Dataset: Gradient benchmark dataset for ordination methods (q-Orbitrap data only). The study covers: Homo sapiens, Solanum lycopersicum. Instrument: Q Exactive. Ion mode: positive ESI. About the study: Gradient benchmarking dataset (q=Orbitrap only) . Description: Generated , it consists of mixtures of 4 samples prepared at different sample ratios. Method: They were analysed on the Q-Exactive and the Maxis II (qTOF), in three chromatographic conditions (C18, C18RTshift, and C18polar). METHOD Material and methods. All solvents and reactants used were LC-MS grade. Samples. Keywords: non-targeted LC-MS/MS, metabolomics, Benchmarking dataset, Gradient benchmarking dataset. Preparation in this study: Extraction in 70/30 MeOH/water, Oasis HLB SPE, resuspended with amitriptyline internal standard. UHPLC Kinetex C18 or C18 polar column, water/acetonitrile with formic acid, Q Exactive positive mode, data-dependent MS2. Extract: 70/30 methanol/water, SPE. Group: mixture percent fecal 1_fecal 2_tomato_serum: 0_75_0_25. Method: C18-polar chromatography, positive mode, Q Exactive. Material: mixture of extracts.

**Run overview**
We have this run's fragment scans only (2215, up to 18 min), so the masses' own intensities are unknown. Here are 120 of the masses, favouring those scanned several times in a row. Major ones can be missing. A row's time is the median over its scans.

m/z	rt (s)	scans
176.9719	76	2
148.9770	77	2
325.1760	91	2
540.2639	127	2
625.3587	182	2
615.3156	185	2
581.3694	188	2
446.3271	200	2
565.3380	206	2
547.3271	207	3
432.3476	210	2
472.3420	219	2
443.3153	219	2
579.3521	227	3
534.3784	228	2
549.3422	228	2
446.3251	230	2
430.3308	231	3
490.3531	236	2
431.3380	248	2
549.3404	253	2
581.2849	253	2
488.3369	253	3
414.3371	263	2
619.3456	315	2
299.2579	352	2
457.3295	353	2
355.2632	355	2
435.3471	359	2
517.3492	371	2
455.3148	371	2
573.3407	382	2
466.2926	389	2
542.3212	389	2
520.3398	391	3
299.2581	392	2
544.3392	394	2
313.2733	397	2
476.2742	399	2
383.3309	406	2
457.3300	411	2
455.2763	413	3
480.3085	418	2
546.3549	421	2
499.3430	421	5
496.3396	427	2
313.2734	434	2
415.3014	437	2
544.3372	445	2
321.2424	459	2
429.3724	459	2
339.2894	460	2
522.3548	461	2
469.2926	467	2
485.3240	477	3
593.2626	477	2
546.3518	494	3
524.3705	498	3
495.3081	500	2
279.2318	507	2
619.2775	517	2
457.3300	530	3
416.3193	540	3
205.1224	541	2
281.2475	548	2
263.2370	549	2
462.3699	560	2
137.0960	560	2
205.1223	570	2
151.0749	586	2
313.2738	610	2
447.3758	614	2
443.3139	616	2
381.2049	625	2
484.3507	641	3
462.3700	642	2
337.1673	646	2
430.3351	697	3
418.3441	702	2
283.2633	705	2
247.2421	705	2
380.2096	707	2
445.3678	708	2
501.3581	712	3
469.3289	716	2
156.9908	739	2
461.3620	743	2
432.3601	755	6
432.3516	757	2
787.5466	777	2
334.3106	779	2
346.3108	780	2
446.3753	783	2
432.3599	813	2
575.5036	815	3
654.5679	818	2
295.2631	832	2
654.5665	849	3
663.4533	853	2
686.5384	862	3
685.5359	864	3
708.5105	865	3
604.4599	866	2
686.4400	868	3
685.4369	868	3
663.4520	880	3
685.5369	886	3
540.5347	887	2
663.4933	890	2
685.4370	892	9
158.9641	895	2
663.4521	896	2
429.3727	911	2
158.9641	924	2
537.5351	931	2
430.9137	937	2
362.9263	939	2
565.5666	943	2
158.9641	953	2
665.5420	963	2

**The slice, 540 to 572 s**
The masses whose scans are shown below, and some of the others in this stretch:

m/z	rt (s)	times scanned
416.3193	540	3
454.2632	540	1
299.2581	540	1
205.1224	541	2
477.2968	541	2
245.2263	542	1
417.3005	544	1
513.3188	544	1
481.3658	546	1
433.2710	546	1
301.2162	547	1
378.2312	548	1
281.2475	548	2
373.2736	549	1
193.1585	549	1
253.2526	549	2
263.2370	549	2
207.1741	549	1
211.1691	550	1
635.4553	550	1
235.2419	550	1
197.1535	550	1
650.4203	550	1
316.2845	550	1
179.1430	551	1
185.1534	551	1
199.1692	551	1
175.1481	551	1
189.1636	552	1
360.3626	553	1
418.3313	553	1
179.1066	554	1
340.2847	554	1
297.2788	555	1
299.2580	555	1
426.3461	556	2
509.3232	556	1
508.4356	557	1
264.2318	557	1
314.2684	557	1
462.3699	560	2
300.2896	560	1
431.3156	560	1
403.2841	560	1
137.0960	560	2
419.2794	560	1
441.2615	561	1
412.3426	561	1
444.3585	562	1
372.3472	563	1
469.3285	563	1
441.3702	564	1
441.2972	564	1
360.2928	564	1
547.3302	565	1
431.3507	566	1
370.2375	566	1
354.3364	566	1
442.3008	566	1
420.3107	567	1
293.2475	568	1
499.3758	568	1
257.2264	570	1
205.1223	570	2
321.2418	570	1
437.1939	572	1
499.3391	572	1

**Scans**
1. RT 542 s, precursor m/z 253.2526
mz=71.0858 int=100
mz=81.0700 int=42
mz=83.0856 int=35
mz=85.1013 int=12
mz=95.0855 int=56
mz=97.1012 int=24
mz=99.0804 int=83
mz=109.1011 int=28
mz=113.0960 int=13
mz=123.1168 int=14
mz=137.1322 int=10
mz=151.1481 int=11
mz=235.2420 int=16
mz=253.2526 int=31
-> Ion formula C17H33O+; adduct and structure open. Estimated probability 1.00.
Annotated peaks: 71.0858 C5H11+ loss of C12H22O; 81.0700 C6H9+ loss of C11H24O; 83.0856 C6H11+ loss of C11H22O; 85.1013 C6H13+ loss of C11H20O; 95.0855 C7H11+ loss of C10H22O; 97.1012 C7H13+ loss of C10H20O; 99.0804 C6H11O+ loss of C11H22; 109.1011 C8H13+ loss of C9H20O; 113.0960 C7H13O+ loss of C10H20; 123.1168 C9H15+ loss of C8H18O; 137.1322 C10H17+ loss of C7H16O; 151.1481 C11H19+ loss of C6H14O; 235.2420 C17H31+ loss of H2O; 253.2526 precursor

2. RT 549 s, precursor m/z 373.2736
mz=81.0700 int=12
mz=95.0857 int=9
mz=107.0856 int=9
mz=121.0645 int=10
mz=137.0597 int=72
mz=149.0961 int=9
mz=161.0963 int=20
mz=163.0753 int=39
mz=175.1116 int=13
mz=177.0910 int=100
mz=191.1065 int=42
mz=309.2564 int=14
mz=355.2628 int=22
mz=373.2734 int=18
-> Ion formula C24H37O3+; adduct and structure open. Estimated probability 1.00.
Annotated peaks: 81.0700 C6H9+; 95.0857 C7H11+; 107.0856 C8H11+; 121.0645 C8H9O+; 137.0597 C8H9O2+; 149.0961 C10H13O+; 161.0963 C11H13O+; 163.0753 C10H11O2+; 175.1116 C12H15O+ loss of C12H22O2; 177.0910 C11H13O2+ loss of C13H24O; 191.1065 C12H15O2+ loss of C12H22O; 309.2564 C23H33+ loss of CH2O2 + H2O; 355.2628 C24H35O2+ loss of H2O; 373.2734 precursor

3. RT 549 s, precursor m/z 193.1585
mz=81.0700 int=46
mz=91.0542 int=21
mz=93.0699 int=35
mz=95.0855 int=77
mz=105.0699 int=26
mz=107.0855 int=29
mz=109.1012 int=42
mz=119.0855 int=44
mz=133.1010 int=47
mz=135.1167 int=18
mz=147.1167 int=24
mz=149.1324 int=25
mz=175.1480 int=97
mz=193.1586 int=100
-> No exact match. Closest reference: 12-Hydroxy lauric acid, O=C(O)CCCCCCCCCCCO ([M+H-2H2O]+ 181.1587), shifted by +12.0000 (+C). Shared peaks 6, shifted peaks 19. That gives C13H21O+. Treat the relationship as a lead only.
Annotated peaks: 81.0700 C6H9+ loss of C7H12O; 91.0542 C7H7+ loss of C6H14O; 93.0699 C7H9+ loss of C6H12O; 95.0855 C7H11+ loss of C6H10O; 105.0699 C8H9+ loss of C5H12O; 107.0855 C8H11+ loss of C5H10O; 109.1012 C8H13+ loss of C5H8O; 119.0855 C9H11+ loss of C4H10O; 133.1010 C10H13+ loss of C3H8O; 135.1167 C10H15+ loss of C3H6O; 147.1167 C11H15+ loss of C2H6O; 149.1324 C11H17+ loss of C2H4O; 175.1480 C13H19+ loss of H2O; 193.1586 precursor

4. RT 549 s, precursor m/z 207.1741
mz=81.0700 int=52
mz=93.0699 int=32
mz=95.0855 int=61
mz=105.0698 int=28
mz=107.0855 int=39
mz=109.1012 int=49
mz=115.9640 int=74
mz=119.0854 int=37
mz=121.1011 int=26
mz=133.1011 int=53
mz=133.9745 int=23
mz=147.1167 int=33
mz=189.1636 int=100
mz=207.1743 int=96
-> Ion formula C14H23O+; adduct and structure open. Estimated probability 1.00.
Annotated peaks: 81.0700 C6H9+ loss of C8H14O; 93.0699 C7H9+ loss of C7H14O; 95.0855 C7H11+ loss of C7H12O; 105.0698 C8H9+ loss of C6H14O; 107.0855 C8H11+ loss of C6H12O; 109.1012 C8H13+ loss of C6H10O; 119.0854 C9H11+ loss of C5H12O; 121.1011 C9H13+ loss of C5H10O; 133.1011 C10H13+ loss of C4H10O; 147.1167 C11H15+ loss of C3H8O; 189.1636 C14H21+ loss of H2O; 207.1743 precursor

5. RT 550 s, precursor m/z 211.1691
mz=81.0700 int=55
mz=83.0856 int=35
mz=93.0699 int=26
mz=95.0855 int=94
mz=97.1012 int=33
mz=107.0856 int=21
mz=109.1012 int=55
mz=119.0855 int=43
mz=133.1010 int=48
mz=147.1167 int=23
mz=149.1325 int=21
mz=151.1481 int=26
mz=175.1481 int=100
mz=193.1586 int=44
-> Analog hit: 3-hydroxylauric acid | CCCCCCCCCC(O)CC(=O)O | [M+H-H2O]+ | delta +12.0000 | +C. 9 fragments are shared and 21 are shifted. Ion formula C13H23O2+. Treat the relationship as a lead only.
Annotated peaks: 81.0700 C6H9+ loss of C7H14O2; 83.0856 C6H11+ loss of C7H12O2; 93.0699 C7H9+ loss of C6H14O2; 95.0855 C7H11+ loss of C6H12O2; 97.1012 C7H13+ loss of C6H10O2; 107.0856 C8H11+ loss of C5H12O2; 109.1012 C8H13+ loss of C5H10O2; 133.1010 C10H13+; 147.1167 C11H15+; 149.1325 C11H17+ loss of C2H6O2; 151.1481 C11H19+ loss of C2H4O2; 175.1481 C13H19+ loss of 2 H2O; 193.1586 C13H21O+ loss of H2O

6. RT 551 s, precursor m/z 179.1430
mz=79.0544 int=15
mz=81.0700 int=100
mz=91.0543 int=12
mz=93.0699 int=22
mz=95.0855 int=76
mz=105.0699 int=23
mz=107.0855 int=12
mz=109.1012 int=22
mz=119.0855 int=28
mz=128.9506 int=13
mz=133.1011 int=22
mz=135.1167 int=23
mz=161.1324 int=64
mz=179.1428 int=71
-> Ion formula C12H19O+; adduct and structure open. Estimated probability 1.00.
Annotated peaks: 79.0544 C6H7+ loss of C6H12O; 81.0700 C6H9+ loss of C6H10O; 91.0543 C7H7+ loss of C5H12O; 93.0699 C7H9+ loss of C5H10O; 95.0855 C7H11+ loss of C5H8O; 105.0699 C8H9+ loss of C4H10O; 107.0855 C8H11+ loss of C4H8O; 109.1012 C8H13+ loss of C4H6O; 119.0855 C9H11+ loss of C3H8O; 133.1011 C10H13+ loss of C2H6O; 135.1167 C10H15+ loss of C2H4O; 161.1324 C12H17+ loss of H2O; 179.1428 precursor

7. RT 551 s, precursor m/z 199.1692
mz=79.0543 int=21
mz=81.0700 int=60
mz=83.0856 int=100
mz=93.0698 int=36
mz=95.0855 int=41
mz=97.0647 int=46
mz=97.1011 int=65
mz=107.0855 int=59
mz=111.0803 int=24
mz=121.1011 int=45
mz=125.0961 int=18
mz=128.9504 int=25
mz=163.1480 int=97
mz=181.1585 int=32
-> C12H23O2+; most likely C12H22O2 as [M+H]+. No structure assigned. Estimated probability 0.77.
Annotated peaks: 79.0543 C6H7+; 81.0700 C6H9+ loss of C6H14O2; 83.0856 C6H11+ loss of C6H12O2; 93.0698 C7H9+; 95.0855 C7H11+ loss of C5H12O2; 97.0647 C6H9O+ loss of C6H14O; 97.1011 C7H13+ loss of C5H10O2; 107.0855 C8H11+; 111.0803 C7H11O+ loss of C5H12O; 121.1011 C9H13+; 125.0961 C8H13O+ loss of C4H10O; 163.1480 C12H19+ loss of 2 H2O; 181.1585 C12H21O+ loss of H2O

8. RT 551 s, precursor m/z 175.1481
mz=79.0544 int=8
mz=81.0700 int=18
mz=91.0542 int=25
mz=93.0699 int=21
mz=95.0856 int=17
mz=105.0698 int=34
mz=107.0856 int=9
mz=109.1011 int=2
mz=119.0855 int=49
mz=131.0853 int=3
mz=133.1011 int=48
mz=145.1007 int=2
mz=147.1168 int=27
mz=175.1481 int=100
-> Ion formula C13H19+; adduct and structure open. Estimated probability 1.00.
Annotated peaks: 79.0544 C6H7+ loss of C7H12; 81.0700 C6H9+ loss of C7H10; 91.0542 C7H7+ loss of C6H12; 93.0699 C7H9+ loss of C6H10; 95.0856 C7H11+ loss of C6H8; 105.0698 C8H9+ loss of C5H10; 107.0856 C8H11+ loss of C5H8; 109.1011 C8H13+ loss of C5H6; 119.0855 C9H11+ loss of C4H8; 131.0853 C10H11+ loss of C3H8; 133.1011 C10H13+ loss of C3H6; 147.1168 C11H15+ loss of C2H4; 175.1481 precursor

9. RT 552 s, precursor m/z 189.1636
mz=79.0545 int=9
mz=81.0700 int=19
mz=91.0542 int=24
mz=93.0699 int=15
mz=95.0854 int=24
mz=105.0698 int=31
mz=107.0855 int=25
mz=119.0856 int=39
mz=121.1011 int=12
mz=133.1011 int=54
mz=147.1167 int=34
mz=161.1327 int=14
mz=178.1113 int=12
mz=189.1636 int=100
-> Ion formula C14H21+; adduct and structure open. Estimated probability 1.00.
Annotated peaks: 79.0545 C6H7+ loss of C8H14; 81.0700 C6H9+ loss of C8H12; 91.0542 C7H7+ loss of C7H14; 93.0699 C7H9+ loss of C7H12; 95.0854 C7H11+ loss of C7H10; 105.0698 C8H9+ loss of C6H12; 107.0855 C8H11+ loss of C6H10; 119.0856 C9H11+ loss of C5H10; 121.1011 C9H13+ loss of C5H8; 133.1011 C10H13+ loss of C4H8; 147.1167 C11H15+ loss of C3H6; 161.1327 C12H17+ loss of C2H4; 189.1636 precursor

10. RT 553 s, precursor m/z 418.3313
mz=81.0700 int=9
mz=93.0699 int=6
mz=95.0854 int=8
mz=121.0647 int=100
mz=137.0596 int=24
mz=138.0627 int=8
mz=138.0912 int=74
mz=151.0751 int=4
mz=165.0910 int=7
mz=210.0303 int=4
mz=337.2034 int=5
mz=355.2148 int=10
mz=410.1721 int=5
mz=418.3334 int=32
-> C26H44NO3+; most likely C26H43NO3 as [M+H]+. No structure assigned. Estimated probability 0.78. Class: Phenols.
Annotated peaks: 81.0700 C6H9+; 93.0699 C7H9+; 95.0854 C7H11+; 121.0647 C8H9O+; 137.0596 C8H9O2+; 138.0912 C8H12NO+; 151.0751 C9H11O2+; 165.0910 C10H13O2+; 418.3334 precursor

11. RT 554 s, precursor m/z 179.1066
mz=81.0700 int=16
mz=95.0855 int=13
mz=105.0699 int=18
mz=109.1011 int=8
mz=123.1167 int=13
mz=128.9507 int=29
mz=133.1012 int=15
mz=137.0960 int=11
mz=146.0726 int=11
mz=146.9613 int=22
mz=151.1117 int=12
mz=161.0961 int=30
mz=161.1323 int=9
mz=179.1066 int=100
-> Ion formula C11H15O2+; adduct and structure open. Estimated probability 1.00.
Annotated peaks: 81.0700 C6H9+ loss of C5H6O2; 95.0855 C7H11+ loss of C4H4O2; 105.0699 C8H9+ loss of C3H6O2; 109.1011 C8H13+ loss of C3H2O2; 123.1167 C9H15+ loss of C2O2; 133.1012 C10H13+ loss of CH2O2; 137.0960 C9H13O+ loss of C2H2O; 146.0726 C10H10O+•; 151.1117 C10H15O+ loss of CO; 161.0961 C11H13O+ loss of H2O; 179.1066 precursor

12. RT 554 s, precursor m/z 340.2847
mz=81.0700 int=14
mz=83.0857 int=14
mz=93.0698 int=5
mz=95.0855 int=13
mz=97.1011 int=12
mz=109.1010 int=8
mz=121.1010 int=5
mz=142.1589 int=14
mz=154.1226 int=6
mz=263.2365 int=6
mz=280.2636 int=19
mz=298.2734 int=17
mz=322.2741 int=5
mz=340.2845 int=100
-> Best ion formula, uncertain: C20H38NO3+. Estimated probability 0.79.
Annotated peaks: 81.0700 C6H9+; 83.0857 C6H11+; 93.0698 C7H9+; 95.0855 C7H11+; 97.1011 C7H13+; 109.1010 C8H13+; 121.1010 C9H13+; 142.1589 C9H20N+ loss of C11H18O3; 154.1226 C9H16NO+ loss of C11H22O2; 263.2365 C18H31O+ loss of C2H7NO2; 280.2636 C18H34NO+ loss of C2H4O2; 298.2734 C18H36NO2+ loss of C2H2O; 322.2741 C20H36NO2+ loss of H2O; 340.2845 precursor

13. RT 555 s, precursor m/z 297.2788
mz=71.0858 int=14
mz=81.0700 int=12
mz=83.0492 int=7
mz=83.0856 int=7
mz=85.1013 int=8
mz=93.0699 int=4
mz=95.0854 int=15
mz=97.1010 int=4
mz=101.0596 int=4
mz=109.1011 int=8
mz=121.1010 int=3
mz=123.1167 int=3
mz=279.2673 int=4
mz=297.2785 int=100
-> Ion formula C19H37O2+; adduct and structure open. Estimated probability 1.00.
Annotated peaks: 71.0858 C5H11+; 81.0700 C6H9+; 83.0492 C5H7O+; 83.0856 C6H11+; 85.1013 C6H13+; 93.0699 C7H9+; 95.0854 C7H11+; 97.1010 C7H13+; 101.0596 C5H9O2+ loss of C14H28; 109.1011 C8H13+ loss of C11H24O2; 121.1010 C9H13+; 123.1167 C9H15+ loss of C10H22O2; 279.2673 C19H35O+ loss of H2O; 297.2785 precursor

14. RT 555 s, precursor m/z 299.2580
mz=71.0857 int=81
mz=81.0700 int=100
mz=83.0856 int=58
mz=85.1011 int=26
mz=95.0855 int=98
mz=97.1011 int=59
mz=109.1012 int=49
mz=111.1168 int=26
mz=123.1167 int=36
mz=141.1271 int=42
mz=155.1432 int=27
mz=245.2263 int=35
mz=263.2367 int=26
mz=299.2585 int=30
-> Ion formula C18H35O3+; adduct and structure open. Estimated probability 1.00. Class: Fatty Acyls.
Annotated peaks: 71.0857 C5H11+; 81.0700 C6H9+; 83.0856 C6H11+; 85.1011 C6H13+; 95.0855 C7H11+; 97.1011 C7H13+; 109.1012 C8H13+ loss of C10H22O3; 111.1168 C8H15+ loss of C10H20O3; 123.1167 C9H15+ loss of C9H20O3; 141.1271 C9H17O+ loss of C9H18O2; 155.1432 C10H19O+ loss of C8H16O2; 245.2263 C18H29+ loss of 3 H2O; 263.2367 C18H31O+ loss of 2 H2O; 299.2585 precursor

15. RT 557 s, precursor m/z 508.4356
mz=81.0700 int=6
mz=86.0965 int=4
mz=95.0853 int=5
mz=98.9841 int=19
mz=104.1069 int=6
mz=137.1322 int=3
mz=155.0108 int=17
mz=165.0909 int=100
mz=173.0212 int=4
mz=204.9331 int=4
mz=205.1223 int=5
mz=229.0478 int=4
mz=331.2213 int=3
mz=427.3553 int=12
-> Ion formula C31H58NO4+; adduct and structure open. Estimated probability 0.96.
Annotated peaks: 81.0700 C6H9+; 95.0853 C7H11+; 165.0909 C10H13O2+; 205.1223 C13H17O2+; 427.3553 C29H47O2+

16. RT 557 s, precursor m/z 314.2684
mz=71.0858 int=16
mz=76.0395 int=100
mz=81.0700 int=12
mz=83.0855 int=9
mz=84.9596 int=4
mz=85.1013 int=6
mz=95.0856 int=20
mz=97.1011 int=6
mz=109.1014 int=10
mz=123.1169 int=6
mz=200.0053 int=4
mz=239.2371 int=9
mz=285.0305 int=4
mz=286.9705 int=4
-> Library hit: N-palmitoylglycine; C18H35NO3; [M+H]+; CCCCCCCCCCCCCCCC(=O)NCC(=O)O. Chain, branch and double-bond positions are not determined. Belongs to Organic acids and derivatives / Carboxylic acids and derivatives.
Annotated peaks: 76.0395 C2H6NO2+; 81.0700 C6H9+; 83.0855 C6H11+; 85.1013 C6H13+; 95.0856 C7H11+; 97.1011 C7H13+; 109.1014 C8H13+; 123.1169 C9H15+ loss of C9H21NO3; 239.2371 C16H31O+ loss of C2H5NO2

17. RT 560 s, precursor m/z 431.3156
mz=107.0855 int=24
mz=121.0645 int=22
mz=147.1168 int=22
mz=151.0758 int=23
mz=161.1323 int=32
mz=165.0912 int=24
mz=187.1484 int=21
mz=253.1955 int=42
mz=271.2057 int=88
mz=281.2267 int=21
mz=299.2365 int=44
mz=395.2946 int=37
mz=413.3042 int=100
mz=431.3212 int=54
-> Formula C27H42O4, ion [M+H]+. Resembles Hecogenin (CC1CCC2(OC1)OC1CC3C4CCC5CC(O)CCC5(C)C4CC(=O)C3(C)C1C2C) but not peak for peak; possibly an isomer. Belongs to Lipids and lipid-like molecules / Prenol lipids.
Annotated peaks: 107.0855 C8H11+; 147.1168 C11H15+; 161.1323 C12H17+; 187.1484 C14H19+; 281.2267 C21H29+ loss of C6H14O4; 299.2365 C21H31O+ loss of C6H12O3; 395.2946 C27H39O2+ loss of 2 H2O; 413.3042 C27H41O3+ loss of H2O

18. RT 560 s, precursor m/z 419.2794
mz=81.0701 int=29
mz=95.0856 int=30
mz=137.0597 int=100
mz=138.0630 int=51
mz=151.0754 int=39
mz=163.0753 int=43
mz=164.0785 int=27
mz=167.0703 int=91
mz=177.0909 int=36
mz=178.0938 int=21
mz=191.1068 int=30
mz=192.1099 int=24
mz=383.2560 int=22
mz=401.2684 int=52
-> Ion formula C25H39O5+; adduct and structure open. Estimated probability 0.98.
Annotated peaks: 81.0701 C6H9+; 95.0856 C7H11+; 137.0597 C8H9O2+; 151.0754 C9H11O2+; 163.0753 C10H11O2+; 167.0703 C9H11O3+; 177.0909 C11H13O2+; 191.1068 C12H15O2+; 401.2684 C25H37O4+ loss of H2O

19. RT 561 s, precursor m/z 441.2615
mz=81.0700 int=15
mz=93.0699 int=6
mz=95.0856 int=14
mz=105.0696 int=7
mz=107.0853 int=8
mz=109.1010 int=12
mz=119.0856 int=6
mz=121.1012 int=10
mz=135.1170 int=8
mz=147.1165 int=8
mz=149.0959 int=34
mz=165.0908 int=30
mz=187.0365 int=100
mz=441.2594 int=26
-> C25H38NaO5+; most likely C25H38O5 as [M+Na]+. No structure assigned. Estimated probability 0.77.
Annotated peaks: 81.0700 C6H9+; 93.0699 C7H9+; 95.0856 C7H11+; 105.0696 C8H9+; 107.0853 C8H11+; 109.1010 C8H13+; 119.0856 C9H11+; 121.1012 C9H13+; 135.1170 C10H15+; 147.1165 C11H15+; 149.0959 C10H13O+; 165.0908 C10H13O2+; 187.0365 C9H8NaO3+; 441.2594 precursor

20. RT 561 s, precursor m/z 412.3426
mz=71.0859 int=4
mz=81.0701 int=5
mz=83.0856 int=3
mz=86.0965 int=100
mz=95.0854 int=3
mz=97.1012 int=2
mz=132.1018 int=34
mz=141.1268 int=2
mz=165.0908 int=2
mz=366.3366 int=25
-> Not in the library, but it fragments like 3-hydroxyhexadecanoyl leucine (CCCCCCCCCCCCCC(O)CC(=O)NC(CC(C)C)C(=O)O) offset by +26.0157 = +C2H2. 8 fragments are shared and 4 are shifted. So [M+H]+ of C24H45NO4. Suggests C2H2 more (two carbons and a double bond). The scaffold is a hypothesis.
Annotated peaks: 71.0859 C5H11+; 81.0701 C6H9+; 83.0856 C6H11+; 86.0965 C5H12N+; 95.0854 C7H11+; 97.1012 C7H13+; 132.1018 C6H14NO2+; 366.3366 C23H44NO2+ loss of CH2O2

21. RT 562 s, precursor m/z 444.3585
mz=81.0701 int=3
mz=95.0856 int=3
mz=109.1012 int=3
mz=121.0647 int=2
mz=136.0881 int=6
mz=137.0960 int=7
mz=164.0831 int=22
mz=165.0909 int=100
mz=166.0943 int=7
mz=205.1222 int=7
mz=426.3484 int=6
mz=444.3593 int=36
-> C27H46N3O2+ fits the precursor's mass; [M+H]+ of C27H45N3O2. Structure not assigned.
Annotated peaks: 137.0960 C9H13O+; 164.0831 C10H12O2+•; 165.0909 C10H13O2+; 205.1222 C13H17O2+; 426.3484 C27H44N3O+ loss of H2O; 444.3593 precursor

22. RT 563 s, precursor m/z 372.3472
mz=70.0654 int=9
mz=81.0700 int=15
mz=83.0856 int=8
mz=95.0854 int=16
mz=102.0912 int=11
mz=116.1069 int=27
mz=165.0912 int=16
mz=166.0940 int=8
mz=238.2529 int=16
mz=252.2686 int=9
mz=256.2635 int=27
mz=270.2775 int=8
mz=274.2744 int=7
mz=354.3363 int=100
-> Likely the lipid Cer 22:0;O2 (C22H45NO3, [M+H]+). Estimated probability 0.74.
Annotated peaks: 70.0654 C4H8N+; 81.0700 C6H9+; 83.0856 C6H11+; 95.0854 C7H11+; 102.0912 C5H12NO+; 116.1069 C6H14NO+; 238.2529 C16H32N+ loss of C6H14O3; 252.2686 C17H34N+ loss of C5H12O3; 256.2635 C16H34NO+ loss of C6H12O2; 274.2744 C16H36NO2+ loss of C6H10O; 354.3363 C22H44NO2+ loss of H2O

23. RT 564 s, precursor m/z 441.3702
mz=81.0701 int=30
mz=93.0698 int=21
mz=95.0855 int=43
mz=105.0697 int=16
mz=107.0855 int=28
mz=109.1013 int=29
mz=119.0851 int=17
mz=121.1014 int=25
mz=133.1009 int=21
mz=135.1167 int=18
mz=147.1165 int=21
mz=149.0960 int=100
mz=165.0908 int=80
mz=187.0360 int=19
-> Low-mass fragments fit 149.0960 C10H13O+, 147.1165 C11H15+, 135.1167 C10H15+, 133.1009 C10H13+, 121.1014 C9H13+, 119.0851 C9H11+, 109.1013 C8H13+, 107.0855 C8H11+, 105.0697 C8H9+, 95.0855 C7H11+, 93.0698 C7H9+, 81.0701 C6H9+. Tentative formulas, best first: C25H49N2O4+, score 0.25. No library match.

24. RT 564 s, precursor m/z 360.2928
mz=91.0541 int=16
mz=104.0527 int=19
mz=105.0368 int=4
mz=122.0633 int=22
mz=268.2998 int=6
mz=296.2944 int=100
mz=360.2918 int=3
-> C20H42NO2S+; most likely C20H41NO2S as [M+H]+. No structure assigned. Estimated probability 0.95.
Possible structures for C20H41NO2S [M+H]+ (probability): 0.15 CCCCCCCCCCCCCCCC(=O)NCCCS(C)=O (in silico); 0.85 other
Annotated peaks: 91.0541 C7H7+; 104.0527 C4H10NS+; 105.0368 C4H9OS+; 122.0633 C4H12NOS+; 268.2998 C18H38N+ loss of C2H4O2S; 296.2944 C19H38NO+ loss of CH4OS; 360.2918 precursor

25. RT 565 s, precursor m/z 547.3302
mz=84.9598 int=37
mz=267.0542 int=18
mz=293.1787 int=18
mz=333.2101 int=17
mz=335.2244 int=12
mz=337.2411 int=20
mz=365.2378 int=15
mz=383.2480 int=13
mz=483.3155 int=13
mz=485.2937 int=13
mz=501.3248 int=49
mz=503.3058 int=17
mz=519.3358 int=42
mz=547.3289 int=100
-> Precursor loses CO to 519.3358, CH2O2 to 501.3248. No formula scored well. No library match.

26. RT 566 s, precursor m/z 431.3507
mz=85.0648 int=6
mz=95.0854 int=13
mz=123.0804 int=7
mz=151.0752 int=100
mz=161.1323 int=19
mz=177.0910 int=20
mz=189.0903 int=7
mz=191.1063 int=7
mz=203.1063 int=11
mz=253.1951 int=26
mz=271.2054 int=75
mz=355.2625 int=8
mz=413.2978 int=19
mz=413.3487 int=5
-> Low-mass fragments fit 161.1323 C12H17+, 123.0804 C8H11O+, 95.0854 C7H11+, 85.0648 C5H9O+. Tentative formulas, best first: C28H47O3+, score 0.20. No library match.

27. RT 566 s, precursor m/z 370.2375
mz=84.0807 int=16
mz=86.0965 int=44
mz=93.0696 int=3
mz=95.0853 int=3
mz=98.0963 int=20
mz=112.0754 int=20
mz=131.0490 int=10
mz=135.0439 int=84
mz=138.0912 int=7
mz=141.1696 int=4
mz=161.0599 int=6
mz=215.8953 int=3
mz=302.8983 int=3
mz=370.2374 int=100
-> C23H32NO3+; most likely C23H31NO3 as [M+H]+. No structure assigned. Estimated probability 0.98. Class: Benzodioxoles.
Possible structures for C23H31NO3 [M+H]+ (probability): 0.47 O=C(C=CCCCCCCC=Cc1ccc2c(c1)OCO2)N1CCCCC1; 0.53 other
Annotated peaks: 84.0807 C5H10N+; 86.0965 C5H12N+; 93.0696 C7H9+; 98.0963 C6H12N+; 112.0754 C6H10NO+; 131.0490 C9H7O+; 135.0439 C8H7O2+; 138.0912 C8H12NO+; 161.0599 C10H9O2+; 370.2374 precursor

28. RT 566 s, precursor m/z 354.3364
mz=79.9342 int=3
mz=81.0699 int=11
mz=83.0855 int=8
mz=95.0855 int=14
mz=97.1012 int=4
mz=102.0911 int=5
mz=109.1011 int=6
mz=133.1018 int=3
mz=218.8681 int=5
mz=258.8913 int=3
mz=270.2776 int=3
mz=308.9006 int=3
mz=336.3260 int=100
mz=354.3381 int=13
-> Elutes with scan 22, and together they fit one molecule, C22H45NO3, as [M+H]+ there and [M+H-H2O]+ here. The ion is then C22H44NO2+.
Annotated peaks: 81.0699 C6H9+; 83.0855 C6H11+; 95.0855 C7H11+; 97.1012 C7H13+; 102.0911 C5H12NO+; 109.1011 C8H13+; 336.3260 C22H42NO+ loss of H2O; 354.3381 precursor

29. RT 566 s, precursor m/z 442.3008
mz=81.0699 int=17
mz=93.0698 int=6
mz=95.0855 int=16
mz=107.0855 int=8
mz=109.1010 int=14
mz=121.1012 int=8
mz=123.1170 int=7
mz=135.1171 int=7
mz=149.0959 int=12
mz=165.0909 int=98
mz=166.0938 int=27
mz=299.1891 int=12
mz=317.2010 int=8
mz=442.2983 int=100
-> [M+Na]+ of C26H42O4; best candidate, uncertain: Maxacalcitol, C=C1C(=CC=C2CCCC3(C)C2CCC3C(C)OCCC(C)(C)O)CC(O)CC1O. The selected precursor is its M+1 isotope peak. Estimated probability 0.53.

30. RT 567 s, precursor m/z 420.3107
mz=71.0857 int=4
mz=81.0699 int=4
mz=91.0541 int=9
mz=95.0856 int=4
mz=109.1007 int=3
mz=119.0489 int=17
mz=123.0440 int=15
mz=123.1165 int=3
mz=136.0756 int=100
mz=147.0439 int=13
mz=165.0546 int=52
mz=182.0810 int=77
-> [M+H]+, C25H41NO4, CCCCCCCCCCCCCCCC(=O)NC(Cc1ccc(O)cc1)C(=O)O, Tyr-C16:0 [level 2] The spectrum does not place double bonds or branches. Belongs to Organic acids and derivatives > Carboxylic acids and derivatives.
Annotated peaks: 71.0857 C5H11+; 81.0699 C6H9+; 91.0541 C7H7+; 95.0856 C7H11+; 109.1007 C8H13+; 119.0489 C8H7O+; 123.0440 C7H7O2+; 136.0756 C8H10NO+; 147.0439 C9H7O2+; 165.0546 C9H9O3+; 182.0810 C9H12NO3+

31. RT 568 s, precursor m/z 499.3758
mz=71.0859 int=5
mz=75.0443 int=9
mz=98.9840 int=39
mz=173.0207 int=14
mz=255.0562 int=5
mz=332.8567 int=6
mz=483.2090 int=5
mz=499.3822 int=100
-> Low-mass fragments fit 75.0443 C3H7O2+, 71.0859 C5H11+. Tentative formulas, best first: C30H52NaO4+, score 0.11. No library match.

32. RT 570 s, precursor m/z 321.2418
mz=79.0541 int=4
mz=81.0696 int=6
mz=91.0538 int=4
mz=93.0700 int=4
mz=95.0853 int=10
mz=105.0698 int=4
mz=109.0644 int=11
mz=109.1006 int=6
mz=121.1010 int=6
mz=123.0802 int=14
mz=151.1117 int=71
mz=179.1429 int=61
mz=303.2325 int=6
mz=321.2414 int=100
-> Ion formula C20H33O3+; adduct and structure open. Estimated probability 1.00.
Annotated peaks: 79.0541 C6H7+; 81.0696 C6H9+; 91.0538 C7H7+; 93.0700 C7H9+; 95.0853 C7H11+; 105.0698 C8H9+; 109.0644 C7H9O+; 109.1006 C8H13+; 121.1010 C9H13+; 123.0802 C8H11O+ loss of C12H22O2; 151.1117 C10H15O+ loss of C10H18O2; 179.1429 C12H19O+ loss of C8H14O2; 303.2325 C20H31O2+ loss of H2O; 321.2414 precursor

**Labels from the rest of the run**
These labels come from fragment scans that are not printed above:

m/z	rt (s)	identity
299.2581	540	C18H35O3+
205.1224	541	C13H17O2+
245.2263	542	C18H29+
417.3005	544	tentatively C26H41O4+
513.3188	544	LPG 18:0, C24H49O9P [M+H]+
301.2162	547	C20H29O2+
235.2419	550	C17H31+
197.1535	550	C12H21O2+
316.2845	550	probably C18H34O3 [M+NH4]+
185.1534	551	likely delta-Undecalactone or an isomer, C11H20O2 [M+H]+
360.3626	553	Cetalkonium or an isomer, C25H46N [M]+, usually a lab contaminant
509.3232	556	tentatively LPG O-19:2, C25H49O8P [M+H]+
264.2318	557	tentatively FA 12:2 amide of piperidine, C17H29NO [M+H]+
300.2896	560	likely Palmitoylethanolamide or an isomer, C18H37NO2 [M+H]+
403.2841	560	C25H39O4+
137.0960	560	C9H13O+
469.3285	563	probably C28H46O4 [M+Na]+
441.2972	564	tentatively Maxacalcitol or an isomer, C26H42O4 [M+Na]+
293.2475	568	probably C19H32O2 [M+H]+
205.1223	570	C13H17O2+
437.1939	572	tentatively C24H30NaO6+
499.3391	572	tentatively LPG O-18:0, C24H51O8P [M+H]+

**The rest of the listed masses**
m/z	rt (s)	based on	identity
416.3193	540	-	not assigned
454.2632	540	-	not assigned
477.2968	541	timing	probably [M+H-2H2O]+ of the molecule that gives 513.3188 (LPG 18:0)
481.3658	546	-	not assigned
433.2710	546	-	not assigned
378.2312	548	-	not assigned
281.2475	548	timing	probably [M+H-H2O]+ of the molecule that gives 316.2845 (C18H34O3)
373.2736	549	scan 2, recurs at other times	C24H37O3+ (perhaps background, or a peak's tail)
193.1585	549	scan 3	C13H21O+
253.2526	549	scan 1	C17H33O+
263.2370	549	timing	probably [M+H-2H2O]+ of the molecule that gives 316.2845 (C18H34O3)
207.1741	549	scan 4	C14H23O+
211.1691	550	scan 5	C13H23O2+
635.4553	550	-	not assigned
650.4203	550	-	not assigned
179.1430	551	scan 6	C12H19O+
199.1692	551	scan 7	probably C12H22O2 [M+H]+
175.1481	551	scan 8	C13H19+
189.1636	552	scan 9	C14H21+
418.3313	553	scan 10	probably C26H43NO3 [M+H]+
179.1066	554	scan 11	C11H15O2+
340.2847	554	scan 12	tentatively C20H38NO3+
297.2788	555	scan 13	C19H37O2+
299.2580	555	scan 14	C18H35O3+
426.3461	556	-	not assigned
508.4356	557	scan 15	C31H58NO4+
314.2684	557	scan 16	putatively N-palmitoylglycine or an isomer, C18H35NO3 [M+H]+
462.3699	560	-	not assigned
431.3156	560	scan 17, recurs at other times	tentatively Hecogenin or an isomer, C27H42O4 [M+H]+ (perhaps background, or a peak's tail)
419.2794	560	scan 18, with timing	probably [M+H]+ of the molecule that gives 441.2615 (C25H38O5)
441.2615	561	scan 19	probably C25H38O5 [M+Na]+
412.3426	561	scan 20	probably C24H45NO4 [M+H]+
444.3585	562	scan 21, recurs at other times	probably C27H45N3O2 [M+H]+ (perhaps background, or a peak's tail)
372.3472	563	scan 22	likely Cer 22:0;O2, C22H45NO3 [M+H]+
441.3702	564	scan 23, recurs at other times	not assigned (perhaps background, or a peak's tail)
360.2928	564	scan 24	probably C20H41NO2S [M+H]+
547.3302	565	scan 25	not assigned
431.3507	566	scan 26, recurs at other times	not assigned (perhaps background, or a peak's tail)
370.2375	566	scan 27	probably C23H31NO3 [M+H]+
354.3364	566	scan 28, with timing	probably [M+H-H2O]+ of the molecule that gives 372.3472 (likely Cer 22:0;O2)
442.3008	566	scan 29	perhaps an isotope peak of C26H42NaO4+
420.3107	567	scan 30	putatively Tyr-C16:0 or an isomer, C25H41NO4 [M+H]+
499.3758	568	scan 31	not assigned
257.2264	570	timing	probably [M+H-2H2O]+ of the molecule that gives 293.2475 (C19H32O2)
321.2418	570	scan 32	C20H33O3+

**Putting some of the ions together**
- At 544 s, 2 masses probably come from one molecule, LPG 18:0 (C24H49O9P): 513.3188 [M+H]+ and 477.2968 [M+H-2H2O]+.
- At 550 s, 3 masses probably come from one molecule, C18H34O3: 316.2845 [M+NH4]+, 281.2475 [M+H-H2O]+ and 263.2370 [M+H-2H2O]+.
- At 561 s, 2 masses probably come from one molecule, C25H38O5: 441.2615 [M+Na]+ and 419.2794 [M+H]+.
- At 563 s, 2 masses probably come from one molecule, likely Cer 22:0;O2 (C22H45NO3): 372.3472 [M+H]+ and 354.3364 [M+H-H2O]+.
- At 568 s, 2 masses probably come from one molecule, C19H32O2: 293.2475 [M+H]+ and 257.2264 [M+H-2H2O]+.